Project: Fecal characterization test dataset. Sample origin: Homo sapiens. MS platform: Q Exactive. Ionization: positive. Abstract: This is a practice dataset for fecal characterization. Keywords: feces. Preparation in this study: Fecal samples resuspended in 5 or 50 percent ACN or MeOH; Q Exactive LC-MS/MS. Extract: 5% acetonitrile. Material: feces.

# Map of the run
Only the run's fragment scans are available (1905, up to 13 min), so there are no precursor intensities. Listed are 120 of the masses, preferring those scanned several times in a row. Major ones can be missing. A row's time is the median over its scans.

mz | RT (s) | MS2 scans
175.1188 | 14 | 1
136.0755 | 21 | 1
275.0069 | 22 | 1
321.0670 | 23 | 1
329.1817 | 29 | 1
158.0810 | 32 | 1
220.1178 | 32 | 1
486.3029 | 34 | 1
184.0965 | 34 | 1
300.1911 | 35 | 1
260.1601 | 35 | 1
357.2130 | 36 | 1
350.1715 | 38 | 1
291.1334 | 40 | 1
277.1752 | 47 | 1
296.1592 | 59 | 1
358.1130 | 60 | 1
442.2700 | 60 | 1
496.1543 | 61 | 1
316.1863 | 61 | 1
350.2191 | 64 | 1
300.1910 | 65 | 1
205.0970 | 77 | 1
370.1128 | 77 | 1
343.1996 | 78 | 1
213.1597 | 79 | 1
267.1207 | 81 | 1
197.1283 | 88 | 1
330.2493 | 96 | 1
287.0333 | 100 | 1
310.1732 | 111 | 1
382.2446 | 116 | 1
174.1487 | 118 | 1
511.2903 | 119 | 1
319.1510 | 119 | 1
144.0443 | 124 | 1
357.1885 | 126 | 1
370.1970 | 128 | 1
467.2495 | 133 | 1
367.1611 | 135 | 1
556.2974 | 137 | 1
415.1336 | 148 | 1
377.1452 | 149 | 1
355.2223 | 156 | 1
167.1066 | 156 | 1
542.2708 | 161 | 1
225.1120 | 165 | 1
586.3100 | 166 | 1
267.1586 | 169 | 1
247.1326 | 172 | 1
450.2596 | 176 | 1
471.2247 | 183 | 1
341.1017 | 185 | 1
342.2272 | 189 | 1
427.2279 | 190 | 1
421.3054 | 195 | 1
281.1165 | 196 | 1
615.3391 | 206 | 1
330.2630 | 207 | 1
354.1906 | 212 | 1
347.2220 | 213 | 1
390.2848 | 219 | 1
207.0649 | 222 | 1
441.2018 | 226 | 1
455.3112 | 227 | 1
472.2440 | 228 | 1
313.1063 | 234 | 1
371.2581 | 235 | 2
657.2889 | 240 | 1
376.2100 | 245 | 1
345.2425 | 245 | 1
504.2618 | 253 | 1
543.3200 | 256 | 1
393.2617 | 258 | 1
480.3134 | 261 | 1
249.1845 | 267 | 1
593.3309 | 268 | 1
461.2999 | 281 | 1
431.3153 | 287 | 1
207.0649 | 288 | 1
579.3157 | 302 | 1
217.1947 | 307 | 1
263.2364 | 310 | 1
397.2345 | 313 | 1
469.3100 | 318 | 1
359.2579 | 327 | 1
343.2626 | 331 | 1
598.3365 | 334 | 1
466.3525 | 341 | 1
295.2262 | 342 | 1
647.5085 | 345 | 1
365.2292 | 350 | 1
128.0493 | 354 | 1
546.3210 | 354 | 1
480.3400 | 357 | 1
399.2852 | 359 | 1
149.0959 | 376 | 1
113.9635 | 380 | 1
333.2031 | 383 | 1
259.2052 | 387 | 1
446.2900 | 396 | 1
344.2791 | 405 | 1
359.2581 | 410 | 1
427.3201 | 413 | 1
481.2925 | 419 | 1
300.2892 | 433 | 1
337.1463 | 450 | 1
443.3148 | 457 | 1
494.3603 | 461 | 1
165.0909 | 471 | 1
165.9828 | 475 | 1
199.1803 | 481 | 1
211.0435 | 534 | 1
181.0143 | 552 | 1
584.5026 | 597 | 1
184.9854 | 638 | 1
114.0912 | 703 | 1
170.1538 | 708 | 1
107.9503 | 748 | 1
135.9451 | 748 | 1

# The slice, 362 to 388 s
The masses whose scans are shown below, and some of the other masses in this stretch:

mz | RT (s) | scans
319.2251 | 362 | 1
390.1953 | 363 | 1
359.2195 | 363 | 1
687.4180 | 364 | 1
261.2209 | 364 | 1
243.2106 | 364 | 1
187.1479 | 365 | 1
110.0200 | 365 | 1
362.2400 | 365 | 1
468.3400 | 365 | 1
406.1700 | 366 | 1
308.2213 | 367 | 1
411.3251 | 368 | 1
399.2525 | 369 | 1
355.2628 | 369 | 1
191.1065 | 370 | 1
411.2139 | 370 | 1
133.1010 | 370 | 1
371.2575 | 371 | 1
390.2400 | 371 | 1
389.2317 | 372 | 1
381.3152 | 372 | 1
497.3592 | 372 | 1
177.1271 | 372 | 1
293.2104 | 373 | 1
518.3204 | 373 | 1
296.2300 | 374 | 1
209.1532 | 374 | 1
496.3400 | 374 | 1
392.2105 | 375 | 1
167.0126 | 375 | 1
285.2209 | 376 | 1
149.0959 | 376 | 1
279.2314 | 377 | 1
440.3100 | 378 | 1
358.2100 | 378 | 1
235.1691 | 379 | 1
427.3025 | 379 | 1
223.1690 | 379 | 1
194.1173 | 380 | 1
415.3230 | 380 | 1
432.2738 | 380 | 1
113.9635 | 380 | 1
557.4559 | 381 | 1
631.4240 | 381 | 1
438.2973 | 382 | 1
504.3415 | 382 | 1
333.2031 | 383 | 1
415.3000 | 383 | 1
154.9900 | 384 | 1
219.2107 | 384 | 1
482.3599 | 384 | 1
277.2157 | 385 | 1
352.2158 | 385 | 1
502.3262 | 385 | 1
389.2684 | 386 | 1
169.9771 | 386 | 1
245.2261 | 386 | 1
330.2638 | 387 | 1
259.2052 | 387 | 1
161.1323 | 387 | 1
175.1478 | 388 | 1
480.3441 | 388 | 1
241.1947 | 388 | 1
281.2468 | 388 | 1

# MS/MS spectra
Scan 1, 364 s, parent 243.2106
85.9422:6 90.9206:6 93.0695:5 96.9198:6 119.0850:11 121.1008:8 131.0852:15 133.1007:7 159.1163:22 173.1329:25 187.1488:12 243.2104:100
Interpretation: Composition C18H27+; not identified further. (p = 0.98).
Peak assignments: 243.2104 precursor | 187.1488 C14H19+ | 173.1329 C13H17+ | 159.1163 C12H15+ | 133.1007 C10H13+ | 131.0852 C10H11+ | 121.1008 C9H13+ | 119.0850 C9H11+ | 93.0695 C7H9+

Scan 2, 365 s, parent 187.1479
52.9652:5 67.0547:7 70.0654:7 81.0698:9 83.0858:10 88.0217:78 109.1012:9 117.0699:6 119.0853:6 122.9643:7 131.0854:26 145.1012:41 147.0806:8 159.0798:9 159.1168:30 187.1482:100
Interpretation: Composition C14H19+; not identified further. A better scan would help confirm this. (p = 0.98).
Peak assignments: 187.1482 precursor | 159.1168 C12H15+ | 145.1012 C11H13+ | 131.0854 C10H11+ | 119.0853 C9H11+ | 117.0699 C9H9+ | 109.1012 C8H13+ | 83.0858 C6H11+ | 81.0698 C6H9+ | 67.0547 C5H7+

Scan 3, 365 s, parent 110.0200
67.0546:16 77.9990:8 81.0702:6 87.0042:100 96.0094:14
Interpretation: No confident match or formula.

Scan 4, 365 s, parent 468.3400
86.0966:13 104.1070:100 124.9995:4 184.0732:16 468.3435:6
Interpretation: Fragments with one fitting formula: 104.1070 C5H14NO+, 86.0966 C5H12N+. Possible markers: 104.1070 (choline).

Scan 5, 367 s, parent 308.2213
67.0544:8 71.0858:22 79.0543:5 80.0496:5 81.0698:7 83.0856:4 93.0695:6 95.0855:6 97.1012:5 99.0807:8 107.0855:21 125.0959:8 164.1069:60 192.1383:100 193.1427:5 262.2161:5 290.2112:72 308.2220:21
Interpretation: Composition C18H30NO3+; not identified further. (p = 0.99).
Peak assignments: 308.2220 precursor | 290.2112 C18H28NO2+ | 262.2161 C17H28NO+ | 192.1383 C12H18NO+ | 164.1069 C10H14NO+ | 125.0959 C8H13O+ | 107.0855 C8H11+ | 99.0807 C6H11O+ | 97.1012 C7H13+ | 95.0855 C7H11+ | 93.0695 C7H9+ | 83.0856 C6H11+ | 81.0698 C6H9+ | 80.0496 C5H6N+ | 79.0543 C6H7+ | 71.0858 C5H11+ | 67.0544 C5H7+

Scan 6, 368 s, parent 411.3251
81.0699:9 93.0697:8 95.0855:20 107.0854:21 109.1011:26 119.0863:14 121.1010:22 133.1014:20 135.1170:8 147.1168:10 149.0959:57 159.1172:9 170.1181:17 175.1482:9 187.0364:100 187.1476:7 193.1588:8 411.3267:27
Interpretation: Composition C28H43O2+; not identified further. A better scan would help confirm this. (p = 0.94).
Peak assignments: 411.3267 precursor | 193.1588 C13H21O+ | 187.1476 C14H19+ | 175.1482 C13H19+ | 159.1172 C12H15+ | 149.0959 C10H13O+ | 147.1168 C11H15+ | 135.1170 C10H15+ | 133.1014 C10H13+ | 121.1010 C9H13+ | 119.0863 C9H11+ | 109.1011 C8H13+ | 107.0854 C8H11+ | 95.0855 C7H11+ | 93.0697 C7H9+ | 81.0699 C6H9+

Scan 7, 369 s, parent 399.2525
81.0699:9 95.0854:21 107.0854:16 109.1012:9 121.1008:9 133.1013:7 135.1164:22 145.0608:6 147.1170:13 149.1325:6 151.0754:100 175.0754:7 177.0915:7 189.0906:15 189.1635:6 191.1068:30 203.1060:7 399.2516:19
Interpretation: Composition C25H35O4+; not identified further. (p = 1.00).
Peak assignments: 399.2516 precursor | 203.1060 C13H15O2+ | 191.1068 C12H15O2+ | 189.1635 C14H21+ | 189.0906 C12H13O2+ | 177.0915 C11H13O2+ | 175.0754 C11H11O2+ | 151.0754 C9H11O2+ | 149.1325 C11H17+ | 147.1170 C11H15+ | 135.1164 C10H15+ | 133.1013 C10H13+ | 121.1008 C9H13+ | 109.1012 C8H13+ | 107.0854 C8H11+ | 95.0854 C7H11+ | 81.0699 C6H9+

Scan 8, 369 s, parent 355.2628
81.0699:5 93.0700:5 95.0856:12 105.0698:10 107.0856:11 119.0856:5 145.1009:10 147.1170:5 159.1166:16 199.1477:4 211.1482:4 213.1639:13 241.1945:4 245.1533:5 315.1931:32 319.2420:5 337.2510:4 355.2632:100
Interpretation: C24H35O2+; most likely C24H38O4 as [M+H-2H2O]+. No structure assigned. (p = 0.86). Class: Steroids and steroid derivatives.
Peak assignments: 355.2632 precursor | 319.2420 C24H31+ | 245.1533 C16H21O2+ | 241.1945 C18H25+ | 213.1639 C16H21+ | 211.1482 C16H19+ | 199.1477 C15H19+ | 159.1166 C12H15+ | 147.1170 C11H15+ | 145.1009 C11H13+ | 119.0856 C9H11+ | 107.0856 C8H11+ | 105.0698 C8H9+ | 95.0856 C7H11+ | 93.0700 C7H9+ | 81.0699 C6H9+

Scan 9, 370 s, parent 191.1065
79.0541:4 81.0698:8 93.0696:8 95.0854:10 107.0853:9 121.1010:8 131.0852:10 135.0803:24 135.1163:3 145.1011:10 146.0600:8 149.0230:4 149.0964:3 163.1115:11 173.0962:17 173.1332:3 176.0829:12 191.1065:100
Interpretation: Composition C12H15O2+; not identified further. A better scan would help confirm this. (p = 0.98).
Peak assignments: 191.1065 precursor | 176.0829 C11H12O2+• | 173.0962 C12H13O+ | 163.1115 C11H15O+ | 149.0964 C10H13O+ | 145.1011 C11H13+ | 135.1163 C10H15+ | 135.0803 C9H11O+ | 131.0852 C10H11+ | 121.1010 C9H13+ | 107.0853 C8H11+ | 95.0854 C7H11+ | 93.0696 C7H9+ | 81.0698 C6H9+ | 79.0541 C6H7+

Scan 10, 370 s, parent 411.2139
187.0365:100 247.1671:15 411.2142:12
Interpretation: C23H32NaO5+; most likely C23H32O5 as [M+Na]+. No structure assigned. (p = 0.97).
Peak assignments: 411.2142 precursor | 247.1671 C14H24NaO2+ | 187.0365 C9H8NaO3+

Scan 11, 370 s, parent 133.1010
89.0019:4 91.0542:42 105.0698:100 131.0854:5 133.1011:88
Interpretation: Composition C10H13+; not identified further. (p = 1.00).
Peak assignments: 133.1011 precursor | 105.0698 C8H9+ | 91.0542 C7H7+

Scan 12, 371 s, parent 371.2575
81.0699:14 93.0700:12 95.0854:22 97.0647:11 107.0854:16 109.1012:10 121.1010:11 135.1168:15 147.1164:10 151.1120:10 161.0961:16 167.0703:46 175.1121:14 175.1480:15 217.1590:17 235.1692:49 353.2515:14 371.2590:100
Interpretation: [M+H]+ of C24H34O3; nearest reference CC(CCC(=O)O)C1CCC2C3=CC=C4CC(=O)CCC4(C)C3CCC21C, or a close isomer.
Peak assignments: 371.2590 precursor | 235.1692 C15H23O2+ | 217.1590 C15H21O+ | 175.1480 C13H19+ | 175.1121 C12H15O+ | 161.0961 C11H13O+ | 147.1164 C11H15+ | 135.1168 C10H15+ | 121.1010 C9H13+ | 107.0854 C8H11+ | 97.0647 C6H9O+ | 95.0854 C7H11+

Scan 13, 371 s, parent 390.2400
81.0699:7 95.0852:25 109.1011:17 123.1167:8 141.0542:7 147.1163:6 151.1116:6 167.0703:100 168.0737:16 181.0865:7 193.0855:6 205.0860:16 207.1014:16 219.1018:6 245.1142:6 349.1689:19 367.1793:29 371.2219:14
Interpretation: Fragments with one fitting formula: 151.1116 C10H15O+, 147.1163 C11H15+, 141.0542 C7H9O3+, 123.1167 C9H15+, 109.1011 C8H13+, 95.0852 C7H11+, 81.0699 C6H9+. Tentative formulas, best first: C19H37NO5P+ 0.08.

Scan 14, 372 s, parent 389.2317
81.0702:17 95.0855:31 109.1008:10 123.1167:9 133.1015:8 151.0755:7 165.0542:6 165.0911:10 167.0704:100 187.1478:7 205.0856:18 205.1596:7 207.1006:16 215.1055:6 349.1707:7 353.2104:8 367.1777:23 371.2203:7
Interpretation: Appears at about the same time as scan 10, and the two masses fit one molecule, C23H32O5, as [M+Na]+ there and [M+H]+ here. The ion is then C23H33O5+.
Peak assignments: 371.2203 C23H31O4+ | 353.2104 C23H29O3+ | 207.1006 C12H15O3+ | 205.0856 C12H13O3+ | 187.1478 C14H19+ | 167.0704 C9H11O3+ | 165.0911 C10H13O2+ | 165.0542 C9H9O3+ | 151.0755 C9H11O2+ | 133.1015 C10H13+ | 123.1167 C9H15+ | 109.1008 C8H13+ | 95.0855 C7H11+ | 81.0702 C6H9+

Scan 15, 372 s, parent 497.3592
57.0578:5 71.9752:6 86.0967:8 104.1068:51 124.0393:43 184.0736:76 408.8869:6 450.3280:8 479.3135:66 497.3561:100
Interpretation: Fragments with one fitting formula: 124.0393 C6H6NO2+, 104.1068 C5H14NO+, 86.0967 C5H12N+. Possible markers: 104.1068 (choline).

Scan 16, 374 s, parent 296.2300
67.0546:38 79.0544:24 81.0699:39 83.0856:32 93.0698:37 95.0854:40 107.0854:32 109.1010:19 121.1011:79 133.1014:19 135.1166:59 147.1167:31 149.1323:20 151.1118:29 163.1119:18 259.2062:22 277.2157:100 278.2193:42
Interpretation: Fragments with one fitting formula: 95.0854 C7H11+, 93.0698 C7H9+, 83.0856 C6H11+, 81.0699 C6H9+, 79.0544 C6H7+, 67.0546 C5H7+.

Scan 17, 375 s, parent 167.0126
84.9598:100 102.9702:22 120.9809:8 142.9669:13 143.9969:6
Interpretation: Likely inorganic or metal-containing ion. (p = 0.80)

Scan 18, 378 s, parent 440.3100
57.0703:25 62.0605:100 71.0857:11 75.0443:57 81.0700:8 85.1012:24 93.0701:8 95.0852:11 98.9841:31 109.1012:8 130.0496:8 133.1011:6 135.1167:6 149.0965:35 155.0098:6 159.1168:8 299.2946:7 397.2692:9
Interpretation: Fragments with one fitting formula: 159.1168 C12H15+, 149.0965 C10H13O+, 135.1167 C10H15+, 133.1011 C10H13+, 130.0496 C5H8NO3+, 109.1012 C8H13+, 95.0852 C7H11+, 93.0701 C7H9+, 85.1012 C6H13+, 81.0700 C6H9+, 75.0443 C3H7O2+, 71.0857 C5H11+, 62.0605 C2H8NO+, 57.0703 C4H9+.

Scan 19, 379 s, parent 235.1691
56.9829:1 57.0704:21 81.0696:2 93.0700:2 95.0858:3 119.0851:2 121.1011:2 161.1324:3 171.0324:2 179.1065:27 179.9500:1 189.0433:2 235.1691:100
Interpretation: [M+H]+ of C15H22O2, probably 3,5-Ditert-butyl-4-hydroxybenzaldehyde, CC(C)(C)c1cc(C=O)cc(C(C)(C)C)c1O. (p = 0.85).
Chance of each structure for C15H22O2 [M+H]+: 3,5-Ditert-butyl-4-hydroxybenzaldehyde, CC(C)(C)c1cc(C=O)cc(C(C)(C)C)c1O 0.85 | 3,5-Di-tert-butylsalicylaldehyde, CC(C)(C)c1cc(C=O)c(O)c(C(C)(C)C)c1 0.06 | none of these 0.09
Peak assignments: 235.1691 precursor | 179.1065 C11H15O2+ (*c1cc(C=O)cc(C(C)(C)C)c1O) | 161.1324 C12H17+ | 121.1011 C9H13+ | 119.0851 C9H11+ | 95.0858 C7H11+ | 93.0700 C7H9+ | 81.0696 C6H9+ | 57.0704 C4H9+ (*C(C)(C)C)

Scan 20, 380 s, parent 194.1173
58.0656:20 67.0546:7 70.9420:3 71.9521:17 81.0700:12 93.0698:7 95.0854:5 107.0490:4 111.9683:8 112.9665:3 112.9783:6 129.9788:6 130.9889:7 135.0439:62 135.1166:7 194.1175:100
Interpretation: C11H16NO2+; most likely C11H16NO2 as [M]+. No structure assigned. (p = 0.78).
Chance of each structure for C11H16NO2 [M]+: (4-carboxyphenyl)methyl-trimethylazanium, C[N+](C)(C)Cc1ccc(C(=O)O)cc1 0.48 | (3-carboxyphenyl)methyl-trimethylazanium, C[N+](C)(C)Cc1cccc(C(=O)O)c1 0.03 | none of these 0.49
Peak assignments: 194.1175 precursor | 135.1166 C10H15+ | 135.0439 C8H7O2+ | 107.0490 C7H7O+ | 95.0854 C7H11+ | 93.0698 C7H9+ | 81.0700 C6H9+ | 67.0546 C5H7+ | 58.0656 C3H8N+

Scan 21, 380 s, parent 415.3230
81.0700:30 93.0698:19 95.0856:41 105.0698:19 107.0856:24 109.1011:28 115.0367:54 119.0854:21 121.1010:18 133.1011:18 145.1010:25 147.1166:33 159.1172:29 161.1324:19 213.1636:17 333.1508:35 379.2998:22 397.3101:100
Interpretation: Fragments with one fitting formula: 161.1324 C12H17+, 159.1172 C12H15+, 147.1166 C11H15+, 145.1010 C11H13+, 133.1011 C10H13+, 121.1010 C9H13+, 119.0854 C9H11+, 109.1011 C8H13+, 107.0856 C8H11+, 105.0698 C8H9+, 95.0856 C7H11+, 93.0698 C7H9+, 81.0700 C6H9+.

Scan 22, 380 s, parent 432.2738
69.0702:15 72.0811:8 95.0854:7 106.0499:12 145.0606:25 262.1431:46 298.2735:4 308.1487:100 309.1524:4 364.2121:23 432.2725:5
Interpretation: C25H38NO5+; most likely C25H37NO5 as [M+H]+. No structure assigned. (p = 0.73).
Peak assignments: 432.2725 precursor | 364.2121 C20H30NO5+ | 308.1487 C16H22NO5+ | 262.1431 C15H20NO3+ | 106.0499 C3H8NO3+ | 95.0854 C7H11+ | 72.0811 C4H10N+ | 69.0702 C5H9+

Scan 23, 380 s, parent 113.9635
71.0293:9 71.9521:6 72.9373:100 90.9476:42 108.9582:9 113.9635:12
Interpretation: Likely iron adduct ion: FeC2H4NO+. (p = 0.97)

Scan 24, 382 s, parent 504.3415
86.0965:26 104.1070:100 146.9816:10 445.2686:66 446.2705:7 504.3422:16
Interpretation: A weak lead: LPC O-16:0, C24H52NO6P, [M+Na]+. (p = 0.64).
Peak assignments: 504.3422 precursor | 445.2686 C21H43NaO6P+ | 146.9816 C2H5NaO4P+ | 104.1070 C5H14NO+ | 86.0965 C5H12N+

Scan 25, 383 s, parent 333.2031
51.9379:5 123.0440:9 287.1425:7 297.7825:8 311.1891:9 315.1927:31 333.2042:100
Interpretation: Tentative composition C18H30NaO4+. (p = 0.75).
Peak assignments: 333.2042 precursor | 315.1927 C18H28NaO3+ | 123.0440 C7H7O2+

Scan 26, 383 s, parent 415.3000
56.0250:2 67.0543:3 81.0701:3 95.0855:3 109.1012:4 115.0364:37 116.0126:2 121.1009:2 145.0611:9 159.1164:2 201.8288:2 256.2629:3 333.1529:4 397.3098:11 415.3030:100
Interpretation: Fragments with one fitting formula: 159.1164 C12H15+, 145.0611 C5H9N2O3+, 121.1009 C9H13+, 109.1012 C8H13+, 95.0855 C7H11+, 81.0701 C6H9+, 67.0543 C5H7+.

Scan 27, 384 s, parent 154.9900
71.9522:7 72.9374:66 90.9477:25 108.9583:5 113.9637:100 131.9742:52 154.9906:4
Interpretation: Likely inorganic or metal-containing ion. (p = 0.80)

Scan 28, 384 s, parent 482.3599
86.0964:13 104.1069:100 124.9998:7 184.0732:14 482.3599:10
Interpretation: Elutes with scan 24, and together they fit one molecule, C24H52NO6P, as [M+Na]+ there and [M+H]+ here. LPC O-16:0, C24H52NO6P, [M+H]+ (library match).
Peak assignments: 482.3599 precursor | 184.0732 C5H15NO4P+ | 124.9998 C2H6O4P+ | 104.1069 C5H14NO+ | 86.0964 C5H12N+

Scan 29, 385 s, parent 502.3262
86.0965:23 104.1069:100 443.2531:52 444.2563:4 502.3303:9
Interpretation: C24H50NNaO6P+; most likely C24H50NO6P as [M+Na]+. No structure assigned. (p = 1.00). Class: Glycerophospholipids.
Peak assignments: 502.3303 precursor | 443.2531 C21H41NaO6P+ | 104.1069 C5H14NO+ | 86.0965 C5H12N+

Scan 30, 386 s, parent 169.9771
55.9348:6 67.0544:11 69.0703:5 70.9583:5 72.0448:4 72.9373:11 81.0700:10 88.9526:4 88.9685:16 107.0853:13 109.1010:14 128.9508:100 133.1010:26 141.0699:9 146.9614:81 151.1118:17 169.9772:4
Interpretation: Likely iron adduct ion: FeC4H6N2O2+. (p = 0.83)

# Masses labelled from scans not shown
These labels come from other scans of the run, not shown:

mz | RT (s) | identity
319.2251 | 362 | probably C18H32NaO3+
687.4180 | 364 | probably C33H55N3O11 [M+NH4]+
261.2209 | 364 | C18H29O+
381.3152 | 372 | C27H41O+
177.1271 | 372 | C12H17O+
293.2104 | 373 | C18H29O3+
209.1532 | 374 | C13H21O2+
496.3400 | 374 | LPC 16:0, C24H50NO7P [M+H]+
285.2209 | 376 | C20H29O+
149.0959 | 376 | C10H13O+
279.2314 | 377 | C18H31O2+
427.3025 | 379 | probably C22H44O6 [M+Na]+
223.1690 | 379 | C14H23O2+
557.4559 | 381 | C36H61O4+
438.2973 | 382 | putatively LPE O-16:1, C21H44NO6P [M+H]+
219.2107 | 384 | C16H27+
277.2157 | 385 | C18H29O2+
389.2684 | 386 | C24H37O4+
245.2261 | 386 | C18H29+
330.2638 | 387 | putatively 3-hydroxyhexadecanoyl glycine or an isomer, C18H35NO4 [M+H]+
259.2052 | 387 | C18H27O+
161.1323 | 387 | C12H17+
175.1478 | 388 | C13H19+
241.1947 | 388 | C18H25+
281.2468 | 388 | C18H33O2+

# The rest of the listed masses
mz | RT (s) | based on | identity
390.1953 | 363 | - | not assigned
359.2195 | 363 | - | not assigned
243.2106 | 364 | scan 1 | C18H27+
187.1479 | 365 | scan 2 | probably C14H19+
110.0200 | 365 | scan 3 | not assigned
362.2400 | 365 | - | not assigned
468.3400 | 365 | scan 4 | not assigned
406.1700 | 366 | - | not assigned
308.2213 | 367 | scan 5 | C18H30NO3+
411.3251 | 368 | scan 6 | probably C28H43O2+
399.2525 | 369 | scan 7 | C25H35O4+
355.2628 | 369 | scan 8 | probably C24H38O4 [M+H-2H2O]+
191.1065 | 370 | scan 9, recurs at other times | probably C12H15O2+ (perhaps background, or a peak's tail)
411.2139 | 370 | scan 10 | probably C23H32O5 [M+Na]+
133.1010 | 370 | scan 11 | C10H13+
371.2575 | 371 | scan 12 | tentatively CC(CCC(=O)O)C1CCC2C3=CC=C4CC(=O)CCC4(C)C3CCC21C or an isomer, C24H34O3 [M+H]+
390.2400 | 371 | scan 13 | not assigned
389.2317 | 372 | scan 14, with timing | probably [M+H]+ of the molecule that gives 411.2139 (C23H32O5)
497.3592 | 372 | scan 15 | not assigned
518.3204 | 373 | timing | probably [M+Na]+ of the molecule that gives 496.3400 (LPC 16:0)
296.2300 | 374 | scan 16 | not assigned
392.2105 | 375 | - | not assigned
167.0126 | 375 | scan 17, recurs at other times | probably an inorganic or metal-containing ion (perhaps background, or a peak's tail)
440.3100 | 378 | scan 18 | not assigned
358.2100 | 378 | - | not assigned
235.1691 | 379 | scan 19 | likely 3,5-Ditert-butyl-4-hydroxybenzaldehyde, C15H22O2 [M+H]+, usually a lab contaminant
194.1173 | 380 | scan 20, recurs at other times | probably C11H16NO2 [M]+ (perhaps background, or a peak's tail)
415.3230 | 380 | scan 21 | not assigned
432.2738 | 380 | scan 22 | probably C25H37NO5 [M+H]+
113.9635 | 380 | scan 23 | probably an iron adduct ion
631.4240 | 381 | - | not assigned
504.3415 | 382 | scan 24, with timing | probably [M+Na]+ of the molecule that gives 482.3599 (putatively LPC O-16:0)
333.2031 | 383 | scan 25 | tentatively C18H30NaO4+
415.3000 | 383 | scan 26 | not assigned
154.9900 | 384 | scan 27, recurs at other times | probably an inorganic or metal-containing ion (perhaps background, or a peak's tail)
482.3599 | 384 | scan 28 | putatively LPC O-16:0, C24H52NO6P [M+H]+
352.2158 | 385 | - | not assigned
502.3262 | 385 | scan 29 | probably C24H50NO6P [M+Na]+
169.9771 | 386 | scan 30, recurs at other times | probably an iron adduct ion (perhaps background, or a peak's tail)
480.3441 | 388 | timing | probably [M+H]+ of the molecule that gives 502.3262 (C24H50NO6P)

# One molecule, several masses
- At 370 s, 2 masses probably come from one molecule, C23H32O5: 411.2139 [M+Na]+ and 389.2317 [M+H]+.
- At 374 s, 2 masses probably come from one molecule, LPC 16:0 (C24H50NO7P): 496.3400 [M+H]+ and 518.3204 [M+Na]+.
- At 384 s, 2 masses probably come from one molecule, putatively LPC O-16:0 (C24H52NO6P): 482.3599 [M+H]+ and 504.3415 [M+Na]+.
- At 385 s, 2 masses probably come from one molecule, C24H50NO6P: 502.3262 [M+Na]+ and 480.3441 [M+H]+.